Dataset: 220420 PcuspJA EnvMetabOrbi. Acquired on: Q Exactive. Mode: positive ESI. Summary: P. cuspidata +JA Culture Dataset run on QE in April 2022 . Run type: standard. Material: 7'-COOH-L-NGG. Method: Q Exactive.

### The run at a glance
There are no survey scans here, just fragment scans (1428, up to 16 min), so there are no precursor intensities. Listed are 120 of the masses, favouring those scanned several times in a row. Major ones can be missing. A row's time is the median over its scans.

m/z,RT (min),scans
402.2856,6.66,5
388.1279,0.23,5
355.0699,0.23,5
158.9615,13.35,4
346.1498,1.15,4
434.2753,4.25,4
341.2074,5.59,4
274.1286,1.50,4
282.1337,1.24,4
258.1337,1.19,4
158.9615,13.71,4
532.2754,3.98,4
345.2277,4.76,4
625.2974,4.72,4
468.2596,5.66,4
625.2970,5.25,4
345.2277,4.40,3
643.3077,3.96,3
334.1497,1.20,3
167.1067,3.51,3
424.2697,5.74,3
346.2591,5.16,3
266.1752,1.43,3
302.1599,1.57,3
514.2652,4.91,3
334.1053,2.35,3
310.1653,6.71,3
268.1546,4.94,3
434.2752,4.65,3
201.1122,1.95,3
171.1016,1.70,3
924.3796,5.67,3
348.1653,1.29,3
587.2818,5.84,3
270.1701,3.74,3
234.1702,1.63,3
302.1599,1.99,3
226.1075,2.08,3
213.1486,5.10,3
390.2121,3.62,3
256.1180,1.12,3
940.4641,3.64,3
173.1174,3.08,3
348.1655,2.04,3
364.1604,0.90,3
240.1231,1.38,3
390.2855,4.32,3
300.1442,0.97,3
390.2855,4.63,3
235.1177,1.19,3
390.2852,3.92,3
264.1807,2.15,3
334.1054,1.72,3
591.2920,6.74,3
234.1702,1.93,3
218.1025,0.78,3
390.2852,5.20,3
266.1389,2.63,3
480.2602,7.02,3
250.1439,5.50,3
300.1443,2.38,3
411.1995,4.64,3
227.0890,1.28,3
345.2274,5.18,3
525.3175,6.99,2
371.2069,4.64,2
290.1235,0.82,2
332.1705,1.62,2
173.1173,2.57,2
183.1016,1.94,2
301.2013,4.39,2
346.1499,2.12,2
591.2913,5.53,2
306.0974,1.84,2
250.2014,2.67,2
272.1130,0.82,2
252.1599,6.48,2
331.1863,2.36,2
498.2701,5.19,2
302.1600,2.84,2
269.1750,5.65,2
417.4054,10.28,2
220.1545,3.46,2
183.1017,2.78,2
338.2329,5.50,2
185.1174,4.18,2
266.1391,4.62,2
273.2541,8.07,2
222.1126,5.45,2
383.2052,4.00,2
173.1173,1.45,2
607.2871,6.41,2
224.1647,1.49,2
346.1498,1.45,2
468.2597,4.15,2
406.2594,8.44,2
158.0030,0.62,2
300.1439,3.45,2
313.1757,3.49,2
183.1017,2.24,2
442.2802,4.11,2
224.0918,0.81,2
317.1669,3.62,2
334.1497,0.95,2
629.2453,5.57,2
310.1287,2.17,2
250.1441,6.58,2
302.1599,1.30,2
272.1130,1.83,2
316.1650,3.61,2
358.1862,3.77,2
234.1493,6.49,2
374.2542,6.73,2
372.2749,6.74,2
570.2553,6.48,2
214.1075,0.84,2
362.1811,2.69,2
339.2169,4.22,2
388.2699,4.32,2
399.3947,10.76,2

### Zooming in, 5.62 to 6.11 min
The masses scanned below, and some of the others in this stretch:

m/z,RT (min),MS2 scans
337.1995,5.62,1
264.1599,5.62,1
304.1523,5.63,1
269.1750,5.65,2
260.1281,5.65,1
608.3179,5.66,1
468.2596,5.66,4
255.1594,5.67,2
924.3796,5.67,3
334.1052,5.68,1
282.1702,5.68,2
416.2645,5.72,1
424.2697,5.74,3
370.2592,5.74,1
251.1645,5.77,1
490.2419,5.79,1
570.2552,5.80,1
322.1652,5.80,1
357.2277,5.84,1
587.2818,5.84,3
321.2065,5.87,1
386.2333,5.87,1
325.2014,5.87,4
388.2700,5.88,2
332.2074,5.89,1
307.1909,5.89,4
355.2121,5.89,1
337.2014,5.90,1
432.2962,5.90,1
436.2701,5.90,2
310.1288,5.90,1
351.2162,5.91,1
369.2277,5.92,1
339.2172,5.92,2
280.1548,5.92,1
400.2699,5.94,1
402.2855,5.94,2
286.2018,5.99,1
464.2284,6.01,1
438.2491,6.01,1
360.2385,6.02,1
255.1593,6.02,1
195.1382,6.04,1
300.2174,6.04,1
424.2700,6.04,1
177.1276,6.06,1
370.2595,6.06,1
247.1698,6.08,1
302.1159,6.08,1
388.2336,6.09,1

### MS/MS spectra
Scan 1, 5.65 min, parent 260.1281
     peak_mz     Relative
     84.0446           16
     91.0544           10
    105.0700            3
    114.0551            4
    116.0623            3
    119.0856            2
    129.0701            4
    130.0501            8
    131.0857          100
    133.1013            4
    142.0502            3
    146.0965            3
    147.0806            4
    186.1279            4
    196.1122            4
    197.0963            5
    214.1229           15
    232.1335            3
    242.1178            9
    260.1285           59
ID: The ion is C15H18NO3+.
Peak assignments:
  84.0446 C4H6NO+
  91.0544 C7H7+
  129.0701 C10H9+
  130.0501 C5H8NO3+
  131.0857 C10H11+
  147.0806 C10H11O+
  196.1122 C14H14N+
  197.0963 C14H13O+
  214.1229 C14H16NO+
  242.1178 C15H16NO2+
  260.1285 C15H18NO3+ (precursor)

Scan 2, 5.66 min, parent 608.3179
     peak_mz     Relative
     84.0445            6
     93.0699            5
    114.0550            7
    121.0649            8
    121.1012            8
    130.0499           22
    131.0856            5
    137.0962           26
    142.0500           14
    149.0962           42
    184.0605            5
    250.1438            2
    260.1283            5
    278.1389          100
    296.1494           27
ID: The ion is C30H46N3O10+. Another ion of the same compound would help confirm this.
Peak assignments:
  84.0445 C4H6NO+
  93.0699 C7H9+
  114.0550 C5H8NO2+
  121.0649 C8H9O+
  130.0499 C5H8NO3+
  131.0856 C10H11+
  142.0500 C6H8NO3+
  149.0962 C10H13O+
  184.0605 C8H10NO4+
  260.1283 C15H18NO3+
  278.1389 C15H20NO4+
  296.1494 C15H22NO5+

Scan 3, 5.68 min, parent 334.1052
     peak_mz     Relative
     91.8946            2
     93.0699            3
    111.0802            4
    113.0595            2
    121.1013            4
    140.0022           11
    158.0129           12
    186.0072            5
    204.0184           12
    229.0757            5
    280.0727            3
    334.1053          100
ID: Ion formula probably C15H21KNO5+. Another ion of the same compound would help confirm this.
Peak assignments:
  93.0699 C7H9+
  111.0802 C7H11O+
  113.0595 C6H9O2+
  140.0022 C8H5K+•
  158.0129 C8H7KO+•
  186.0072 C9H7KO2+•
  204.0184 C9H9KO3+•
  334.1053 C15H21KNO5+ (precursor)

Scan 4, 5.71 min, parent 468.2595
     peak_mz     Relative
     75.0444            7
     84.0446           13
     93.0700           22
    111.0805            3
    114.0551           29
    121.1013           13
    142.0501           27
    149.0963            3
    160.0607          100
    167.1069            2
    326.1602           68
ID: Level 4: C24H38NO8+.
Peak assignments:
  75.0444 C3H7O2+
  93.0700 C7H9+
  160.0607 C6H10NO4+
  326.1602 C16H24NO6+

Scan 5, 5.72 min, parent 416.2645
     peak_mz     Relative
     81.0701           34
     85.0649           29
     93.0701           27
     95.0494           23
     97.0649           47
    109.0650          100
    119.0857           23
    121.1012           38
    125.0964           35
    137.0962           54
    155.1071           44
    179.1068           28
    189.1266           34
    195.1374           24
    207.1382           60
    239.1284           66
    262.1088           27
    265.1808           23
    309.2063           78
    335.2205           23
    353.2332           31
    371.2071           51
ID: Ion formula probably C21H38NO7+.
Peak assignments:
  81.0701 C6H9+
  85.0649 C5H9O+
  93.0701 C7H9+
  95.0494 C6H7O+
  97.0649 C6H9O+
  109.0650 C7H9O+
  119.0857 C9H11+
  125.0964 C8H13O+
  155.1071 C9H15O2+
  179.1068 C11H15O2+
  195.1374 C12H19O2+
  207.1382 C13H19O2+
  239.1284 C13H19O4+
  265.1808 C16H25O3+
  309.2063 C18H29O4+
  353.2332 C20H33O5+
  371.2071 C19H31O7+

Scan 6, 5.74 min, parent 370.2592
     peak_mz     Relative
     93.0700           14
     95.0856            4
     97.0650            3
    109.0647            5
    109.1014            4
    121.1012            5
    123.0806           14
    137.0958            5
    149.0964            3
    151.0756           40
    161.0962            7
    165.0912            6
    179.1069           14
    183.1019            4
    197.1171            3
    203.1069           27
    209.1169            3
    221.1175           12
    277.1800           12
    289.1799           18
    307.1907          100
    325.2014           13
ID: Likely formula C20H32O5 ([M+NH4]+, ion C20H36NO5+).
Peak assignments:
  93.0700 C7H9+
  109.0647 C7H9O+
  109.1014 C8H13+
  123.0806 C8H11O+
  151.0756 C9H11O2+
  161.0962 C11H13O+
  165.0912 C10H13O2+
  179.1069 C11H15O2+
  203.1069 C13H15O2+
  277.1800 C17H25O3+
  289.1799 C18H25O3+
  307.1907 C18H27O4+
  325.2014 C18H29O5+

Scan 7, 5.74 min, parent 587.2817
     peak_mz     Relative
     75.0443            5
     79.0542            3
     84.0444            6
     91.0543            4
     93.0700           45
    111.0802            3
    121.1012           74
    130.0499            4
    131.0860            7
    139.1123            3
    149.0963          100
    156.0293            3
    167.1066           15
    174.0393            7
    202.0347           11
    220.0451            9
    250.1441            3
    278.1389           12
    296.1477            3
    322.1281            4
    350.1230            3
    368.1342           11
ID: Ion formula probably C27H43N2O12+. Another ion of the same compound would help confirm this.
Peak assignments:
  75.0443 C3H7O2+
  84.0444 C4H6NO+
  93.0700 C7H9+
  131.0860 C10H11+
  149.0963 C10H13O+
  167.1066 C10H15O2+
  174.0393 C6H8NO5+
  202.0347 C7H8NO6+
  220.0451 C7H10NO7+
  278.1389 C15H20NO4+
  322.1281 C16H20NO6+
  368.1342 C17H22NO8+

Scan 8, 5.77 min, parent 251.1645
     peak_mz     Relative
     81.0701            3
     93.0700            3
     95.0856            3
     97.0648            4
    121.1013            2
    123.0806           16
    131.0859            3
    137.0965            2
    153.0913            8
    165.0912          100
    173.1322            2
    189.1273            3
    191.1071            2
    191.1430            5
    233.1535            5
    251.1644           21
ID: The ion is C15H23O3+.
Peak assignments:
  123.0806 C8H11O+
  153.0913 C9H13O2+
  165.0912 C10H13O2+
  191.1430 C13H19O+
  233.1535 C15H21O2+
  251.1644 C15H23O3+ (precursor)

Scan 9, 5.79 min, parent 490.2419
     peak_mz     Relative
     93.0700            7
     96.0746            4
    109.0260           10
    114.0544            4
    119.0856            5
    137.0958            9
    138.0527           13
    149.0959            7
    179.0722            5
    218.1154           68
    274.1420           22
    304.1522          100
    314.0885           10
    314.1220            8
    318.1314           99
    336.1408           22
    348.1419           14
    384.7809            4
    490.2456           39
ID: Low-mass fragments fit 149.0959 C10H13O+, 93.0700 C7H9+. No confident formula. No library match.

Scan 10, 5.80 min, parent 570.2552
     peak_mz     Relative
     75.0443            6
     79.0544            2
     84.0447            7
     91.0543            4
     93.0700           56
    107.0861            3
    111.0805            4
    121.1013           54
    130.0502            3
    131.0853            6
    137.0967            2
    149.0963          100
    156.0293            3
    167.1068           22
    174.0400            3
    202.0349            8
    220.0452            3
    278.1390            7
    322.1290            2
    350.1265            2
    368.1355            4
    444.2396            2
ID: The ion is C27H40NO12+.
Peak assignments:
  75.0443 C3H7O2+
  84.0447 C4H6NO+
  91.0543 C7H7+
  93.0700 C7H9+
  111.0805 C7H11O+
  131.0853 C10H11+
  149.0963 C10H13O+
  167.1068 C10H15O2+
  202.0349 C7H8NO6+
  278.1390 C15H20NO4+
  368.1355 C17H22NO8+

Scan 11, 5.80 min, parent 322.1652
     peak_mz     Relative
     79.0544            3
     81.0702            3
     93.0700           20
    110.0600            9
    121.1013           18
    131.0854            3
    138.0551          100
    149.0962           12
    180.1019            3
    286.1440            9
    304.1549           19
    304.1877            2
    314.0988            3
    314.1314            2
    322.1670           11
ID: The ion is C17H24NO5+.
Peak assignments:
  93.0700 C7H9+
  110.0600 C6H8NO+
  138.0551 C7H8NO2+
  149.0962 C10H13O+
  286.1440 C17H20NO3+
  304.1549 C17H22NO4+
  322.1670 C17H24NO5+ (precursor)

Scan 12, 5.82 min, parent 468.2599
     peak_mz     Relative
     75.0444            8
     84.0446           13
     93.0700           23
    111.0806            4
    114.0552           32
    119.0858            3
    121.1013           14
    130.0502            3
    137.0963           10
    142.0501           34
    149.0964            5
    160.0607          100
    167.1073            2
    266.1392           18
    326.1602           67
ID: Tentative formulas, best first: C24H38NO8+, score 0.84. Under C24H38NO8+: peaks explained: 326.1602 C16H24NO6+, 266.1392 C14H20NO4+, 160.0607 C6H10NO4+, 149.0964 C10H13O+, 111.0806 C7H11O+, 93.0700 C7H9+, 75.0444 C3H7O2+. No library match.

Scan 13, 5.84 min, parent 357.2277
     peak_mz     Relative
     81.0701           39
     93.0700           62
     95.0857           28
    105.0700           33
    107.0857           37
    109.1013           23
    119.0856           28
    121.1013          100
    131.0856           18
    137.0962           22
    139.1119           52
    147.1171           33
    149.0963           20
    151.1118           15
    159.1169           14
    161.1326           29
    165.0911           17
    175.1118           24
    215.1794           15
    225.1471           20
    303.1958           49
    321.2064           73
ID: Ion formula probably C19H33O6+.
Peak assignments:
  81.0701 C6H9+
  93.0700 C7H9+
  95.0857 C7H11+
  105.0700 C8H9+
  107.0857 C8H11+
  109.1013 C8H13+
  119.0856 C9H11+
  131.0856 C10H11+
  139.1119 C9H15O+
  147.1171 C11H15+
  149.0963 C10H13O+
  151.1118 C10H15O+
  159.1169 C12H15+
  161.1326 C12H17+
  165.0911 C10H13O2+
  175.1118 C12H15O+
  215.1794 C16H23+
  303.1958 C19H27O3+
  321.2064 C19H29O4+

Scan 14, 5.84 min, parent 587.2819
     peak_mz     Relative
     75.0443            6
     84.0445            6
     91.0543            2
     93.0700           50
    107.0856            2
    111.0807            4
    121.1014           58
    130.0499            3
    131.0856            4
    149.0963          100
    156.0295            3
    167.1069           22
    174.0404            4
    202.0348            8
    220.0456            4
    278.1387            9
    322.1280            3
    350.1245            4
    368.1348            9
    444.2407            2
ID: The ion is C27H43N2O12+. Another ion of the same compound would help confirm this.
Peak assignments:
  75.0443 C3H7O2+
  84.0445 C4H6NO+
  93.0700 C7H9+
  131.0856 C10H11+
  149.0963 C10H13O+
  167.1069 C10H15O2+
  174.0404 C6H8NO5+
  202.0348 C7H8NO6+
  278.1387 C15H20NO4+
  368.1348 C17H22NO8+

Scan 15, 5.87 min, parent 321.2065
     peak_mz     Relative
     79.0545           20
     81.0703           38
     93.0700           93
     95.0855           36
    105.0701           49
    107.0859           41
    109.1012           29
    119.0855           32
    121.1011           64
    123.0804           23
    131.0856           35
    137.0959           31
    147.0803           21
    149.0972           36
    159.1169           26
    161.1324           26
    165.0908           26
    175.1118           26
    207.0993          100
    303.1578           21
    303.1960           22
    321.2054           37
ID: The ion is C19H29O4+.
Peak assignments:
  79.0545 C6H7+
  81.0703 C6H9+
  93.0700 C7H9+
  95.0855 C7H11+
  105.0701 C8H9+
  107.0859 C8H11+
  109.1012 C8H13+
  119.0855 C9H11+
  123.0804 C8H11O+
  131.0856 C10H11+
  147.0803 C10H11O+
  149.0972 C10H13O+
  159.1169 C12H15+
  161.1324 C12H17+
  165.0908 C10H13O2+
  175.1118 C12H15O+
  303.1960 C19H27O3+
  321.2054 C19H29O4+ (precursor)

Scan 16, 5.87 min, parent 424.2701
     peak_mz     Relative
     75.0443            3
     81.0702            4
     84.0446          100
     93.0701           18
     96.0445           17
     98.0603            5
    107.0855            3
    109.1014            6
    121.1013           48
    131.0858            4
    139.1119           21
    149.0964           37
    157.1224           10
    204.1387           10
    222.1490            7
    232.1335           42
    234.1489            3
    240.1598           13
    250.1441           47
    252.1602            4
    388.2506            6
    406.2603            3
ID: Likely formula C23H37NO6 ([M+H]+, ion C23H38NO6+).
Peak assignments:
  84.0446 C4H6NO+
  93.0701 C7H9+
  96.0445 C5H6NO+
  98.0603 C5H8NO+
  109.1014 C8H13+
  139.1119 C9H15O+
  149.0964 C10H13O+
  157.1224 C9H17O2+
  204.1387 C13H18NO+
  222.1490 C13H20NO2+
  232.1335 C14H18NO2+
  240.1598 C13H22NO3+
  250.1441 C14H20NO3+
  252.1602 C14H22NO3+

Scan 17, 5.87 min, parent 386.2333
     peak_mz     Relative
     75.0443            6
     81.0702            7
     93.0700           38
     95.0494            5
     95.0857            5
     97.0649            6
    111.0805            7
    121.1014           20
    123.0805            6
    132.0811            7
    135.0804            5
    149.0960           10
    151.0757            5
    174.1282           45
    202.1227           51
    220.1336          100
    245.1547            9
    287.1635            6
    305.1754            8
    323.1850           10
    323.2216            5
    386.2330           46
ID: Tentative formulas, best first: C23H32NO4+, score 0.71. Under C23H32NO4+: fragments: 305.1754 C18H25O4+, 245.1547 C16H21O2+, 220.1336 C13H18NO2+, 202.1227 C13H16NO+, 174.1282 C12H16N+, 151.0757 C9H11O2+, 149.0960 C10H13O+, 135.0804 C9H11O+, 132.0811 C9H10N+, 123.0805 C8H11O+, 111.0805 C7H11O+, 97.0649 C6H9O+, 95.0857 C7H11+, 95.0494 C6H7O+, 93.0700 C7H9+, 81.0702 C6H9+, 75.0443 C3H7O2+. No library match.

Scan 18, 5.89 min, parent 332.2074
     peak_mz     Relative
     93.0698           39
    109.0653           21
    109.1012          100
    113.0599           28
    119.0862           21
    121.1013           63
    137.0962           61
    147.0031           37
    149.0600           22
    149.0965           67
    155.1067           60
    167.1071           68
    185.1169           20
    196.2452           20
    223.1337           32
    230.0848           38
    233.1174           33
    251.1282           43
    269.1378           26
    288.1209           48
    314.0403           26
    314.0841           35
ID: Ion formula probably C16H30NO6+. Another ion of the same compound would help confirm this.
Peak assignments:
  93.0698 C7H9+
  109.0653 C7H9O+
  109.1012 C8H13+
  113.0599 C6H9O2+
  119.0862 C9H11+
  149.0600 C9H9O2+
  149.0965 C10H13O+
  155.1067 C9H15O2+
  167.1071 C10H15O2+
  185.1169 C10H17O3+
  223.1337 C13H19O3+
  233.1174 C14H17O3+
  251.1282 C14H19O4+
  269.1378 C14H21O5+

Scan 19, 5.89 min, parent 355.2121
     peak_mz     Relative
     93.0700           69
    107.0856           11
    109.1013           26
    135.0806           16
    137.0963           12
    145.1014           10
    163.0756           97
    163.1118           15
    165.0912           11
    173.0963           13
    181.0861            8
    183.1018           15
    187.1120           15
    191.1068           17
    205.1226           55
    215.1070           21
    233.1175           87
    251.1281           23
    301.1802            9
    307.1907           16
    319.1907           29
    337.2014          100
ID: Ion formula probably C19H31O6+.
Peak assignments:
  93.0700 C7H9+
  107.0856 C8H11+
  109.1013 C8H13+
  135.0806 C9H11O+
  145.1014 C11H13+
  163.0756 C10H11O2+
  163.1118 C11H15O+
  165.0912 C10H13O2+
  173.0963 C12H13O+
  181.0861 C10H13O3+
  183.1018 C10H15O3+
  187.1120 C13H15O+
  191.1068 C12H15O2+
  205.1226 C13H17O2+
  251.1281 C14H19O4+
  301.1802 C19H25O3+
  307.1907 C18H27O4+
  319.1907 C19H27O4+
  337.2014 C19H29O5+

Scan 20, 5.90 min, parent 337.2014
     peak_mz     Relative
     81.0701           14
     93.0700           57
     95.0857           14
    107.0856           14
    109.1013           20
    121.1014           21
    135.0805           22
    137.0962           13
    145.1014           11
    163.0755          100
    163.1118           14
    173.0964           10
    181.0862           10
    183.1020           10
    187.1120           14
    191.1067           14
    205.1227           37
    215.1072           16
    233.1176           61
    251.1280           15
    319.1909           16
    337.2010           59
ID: Ion formula probably C19H29O5+.
Peak assignments:
  81.0701 C6H9+
  93.0700 C7H9+
  95.0857 C7H11+
  107.0856 C8H11+
  109.1013 C8H13+
  135.0805 C9H11O+
  145.1014 C11H13+
  163.0755 C10H11O2+
  163.1118 C11H15O+
  173.0964 C12H13O+
  181.0862 C10H13O3+
  183.1020 C10H15O3+
  187.1120 C13H15O+
  191.1067 C12H15O2+
  205.1227 C13H17O2+
  233.1176 C14H17O3+
  251.1280 C14H19O4+
  319.1909 C19H27O4+
  337.2010 C19H29O5+ (precursor)

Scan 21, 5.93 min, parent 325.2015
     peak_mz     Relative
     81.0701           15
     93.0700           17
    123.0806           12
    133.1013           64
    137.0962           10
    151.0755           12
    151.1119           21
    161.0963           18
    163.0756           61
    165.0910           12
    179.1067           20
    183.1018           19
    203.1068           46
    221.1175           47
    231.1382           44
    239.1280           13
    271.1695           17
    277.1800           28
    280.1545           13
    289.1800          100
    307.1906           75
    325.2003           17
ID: The ion is C18H29O5+.
Peak assignments:
  81.0701 C6H9+
  93.0700 C7H9+
  123.0806 C8H11O+
  133.1013 C10H13+
  151.0755 C9H11O2+
  151.1119 C10H15O+
  161.0963 C11H13O+
  163.0756 C10H11O2+
  165.0910 C10H13O2+
  179.1067 C11H15O2+
  183.1018 C10H15O3+
  221.1175 C13H17O3+
  231.1382 C15H19O2+
  239.1280 C13H19O4+
  271.1695 C18H23O2+
  277.1800 C17H25O3+
  289.1800 C18H25O3+
  307.1906 C18H27O4+
  325.2003 C18H29O5+ (precursor)

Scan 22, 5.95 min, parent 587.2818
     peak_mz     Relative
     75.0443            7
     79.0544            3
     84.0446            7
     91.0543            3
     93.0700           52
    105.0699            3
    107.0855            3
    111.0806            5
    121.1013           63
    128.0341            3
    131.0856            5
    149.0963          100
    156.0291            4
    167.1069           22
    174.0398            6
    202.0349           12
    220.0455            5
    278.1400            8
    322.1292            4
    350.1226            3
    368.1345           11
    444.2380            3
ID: Low-mass fragments fit 174.0398 C6H8NO5+, 167.1069 C10H15O2+, 149.0963 C10H13O+, 93.0700 C7H9+, 84.0446 C4H6NO+, 75.0443 C3H7O2+. Tentative formulas, best first: C27H43N2O12+, score 0.44. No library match.

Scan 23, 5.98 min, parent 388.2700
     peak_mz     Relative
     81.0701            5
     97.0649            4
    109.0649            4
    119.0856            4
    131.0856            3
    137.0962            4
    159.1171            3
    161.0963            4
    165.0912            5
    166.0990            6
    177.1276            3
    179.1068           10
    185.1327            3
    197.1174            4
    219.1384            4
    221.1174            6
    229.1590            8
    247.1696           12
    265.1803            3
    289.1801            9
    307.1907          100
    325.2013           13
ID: Likely formula C20H34O6 ([M+NH4]+, ion C20H38NO6+).
Peak assignments:
  81.0701 C6H9+
  161.0963 C11H13O+
  165.0912 C10H13O2+
  179.1068 C11H15O2+
  289.1801 C18H25O3+
  307.1907 C18H27O4+
  325.2013 C18H29O5+

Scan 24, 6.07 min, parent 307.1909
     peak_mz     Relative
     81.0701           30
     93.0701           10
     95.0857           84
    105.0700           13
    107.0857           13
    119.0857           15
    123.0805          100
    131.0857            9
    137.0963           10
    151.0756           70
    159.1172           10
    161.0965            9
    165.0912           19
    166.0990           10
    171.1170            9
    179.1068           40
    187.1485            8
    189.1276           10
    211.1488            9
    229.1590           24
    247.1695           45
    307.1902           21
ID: The ion is C18H27O4+.
Peak assignments:
  81.0701 C6H9+
  93.0701 C7H9+
  95.0857 C7H11+
  105.0700 C8H9+
  107.0857 C8H11+
  119.0857 C9H11+
  123.0805 C8H11O+
  131.0857 C10H11+
  151.0756 C9H11O2+
  159.1172 C12H15+
  161.0965 C11H13O+
  165.0912 C10H13O2+
  171.1170 C13H15+
  179.1068 C11H15O2+
  187.1485 C14H19+
  189.1276 C13H17O+
  211.1488 C16H19+
  229.1590 C16H21O+
  247.1695 C16H23O2+
  307.1902 C18H27O4+ (precursor)

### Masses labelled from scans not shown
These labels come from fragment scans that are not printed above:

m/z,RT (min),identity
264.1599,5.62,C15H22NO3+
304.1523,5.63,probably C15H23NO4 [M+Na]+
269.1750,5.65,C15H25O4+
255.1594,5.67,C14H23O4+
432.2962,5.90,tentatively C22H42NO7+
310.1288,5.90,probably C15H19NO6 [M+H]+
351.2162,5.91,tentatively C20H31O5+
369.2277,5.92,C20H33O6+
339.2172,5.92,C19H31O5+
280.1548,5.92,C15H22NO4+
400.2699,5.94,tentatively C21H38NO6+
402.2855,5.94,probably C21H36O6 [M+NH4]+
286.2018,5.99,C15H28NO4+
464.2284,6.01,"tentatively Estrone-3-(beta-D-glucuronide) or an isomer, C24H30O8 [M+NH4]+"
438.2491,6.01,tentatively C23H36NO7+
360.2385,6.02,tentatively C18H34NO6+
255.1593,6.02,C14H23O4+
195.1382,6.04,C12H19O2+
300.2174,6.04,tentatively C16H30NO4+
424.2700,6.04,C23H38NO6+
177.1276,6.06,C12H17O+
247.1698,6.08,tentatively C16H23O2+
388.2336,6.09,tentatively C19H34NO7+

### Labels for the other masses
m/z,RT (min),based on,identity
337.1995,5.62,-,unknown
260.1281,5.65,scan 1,C15H18NO3+
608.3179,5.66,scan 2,probably C30H46N3O10+
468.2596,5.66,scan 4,C24H38NO8+
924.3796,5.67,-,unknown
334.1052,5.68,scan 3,tentatively C15H21KNO5+
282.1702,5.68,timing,probably [M+H]+ of the molecule that gives 304.1523 (C15H23NO4)
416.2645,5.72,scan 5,tentatively C21H38NO7+
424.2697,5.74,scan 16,probably C23H37NO6 [M+H]+
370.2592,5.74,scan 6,probably C20H32O5 [M+NH4]+
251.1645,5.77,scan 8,C15H23O3+
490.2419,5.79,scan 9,unknown
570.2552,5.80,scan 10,C27H40NO12+
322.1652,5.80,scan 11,C17H24NO5+
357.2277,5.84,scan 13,tentatively C19H33O6+
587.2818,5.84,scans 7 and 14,tentatively C27H43N2O12+
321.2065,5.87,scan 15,C19H29O4+
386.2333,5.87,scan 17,unknown
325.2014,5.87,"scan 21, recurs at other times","C18H29O5+ (perhaps background, or a peak's tail)"
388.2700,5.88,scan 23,probably C20H34O6 [M+NH4]+
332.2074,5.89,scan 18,tentatively C16H30NO6+
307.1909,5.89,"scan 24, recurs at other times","C18H27O4+ (perhaps background, or a peak's tail)"
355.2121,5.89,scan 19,tentatively C19H31O6+
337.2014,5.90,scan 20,tentatively C19H29O5+
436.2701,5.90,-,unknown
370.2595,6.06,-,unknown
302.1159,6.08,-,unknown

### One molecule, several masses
- At 5.63 min, 2 masses probably come from one molecule, C15H23NO4: 304.1523 [M+Na]+ and 282.1702 [M+H]+.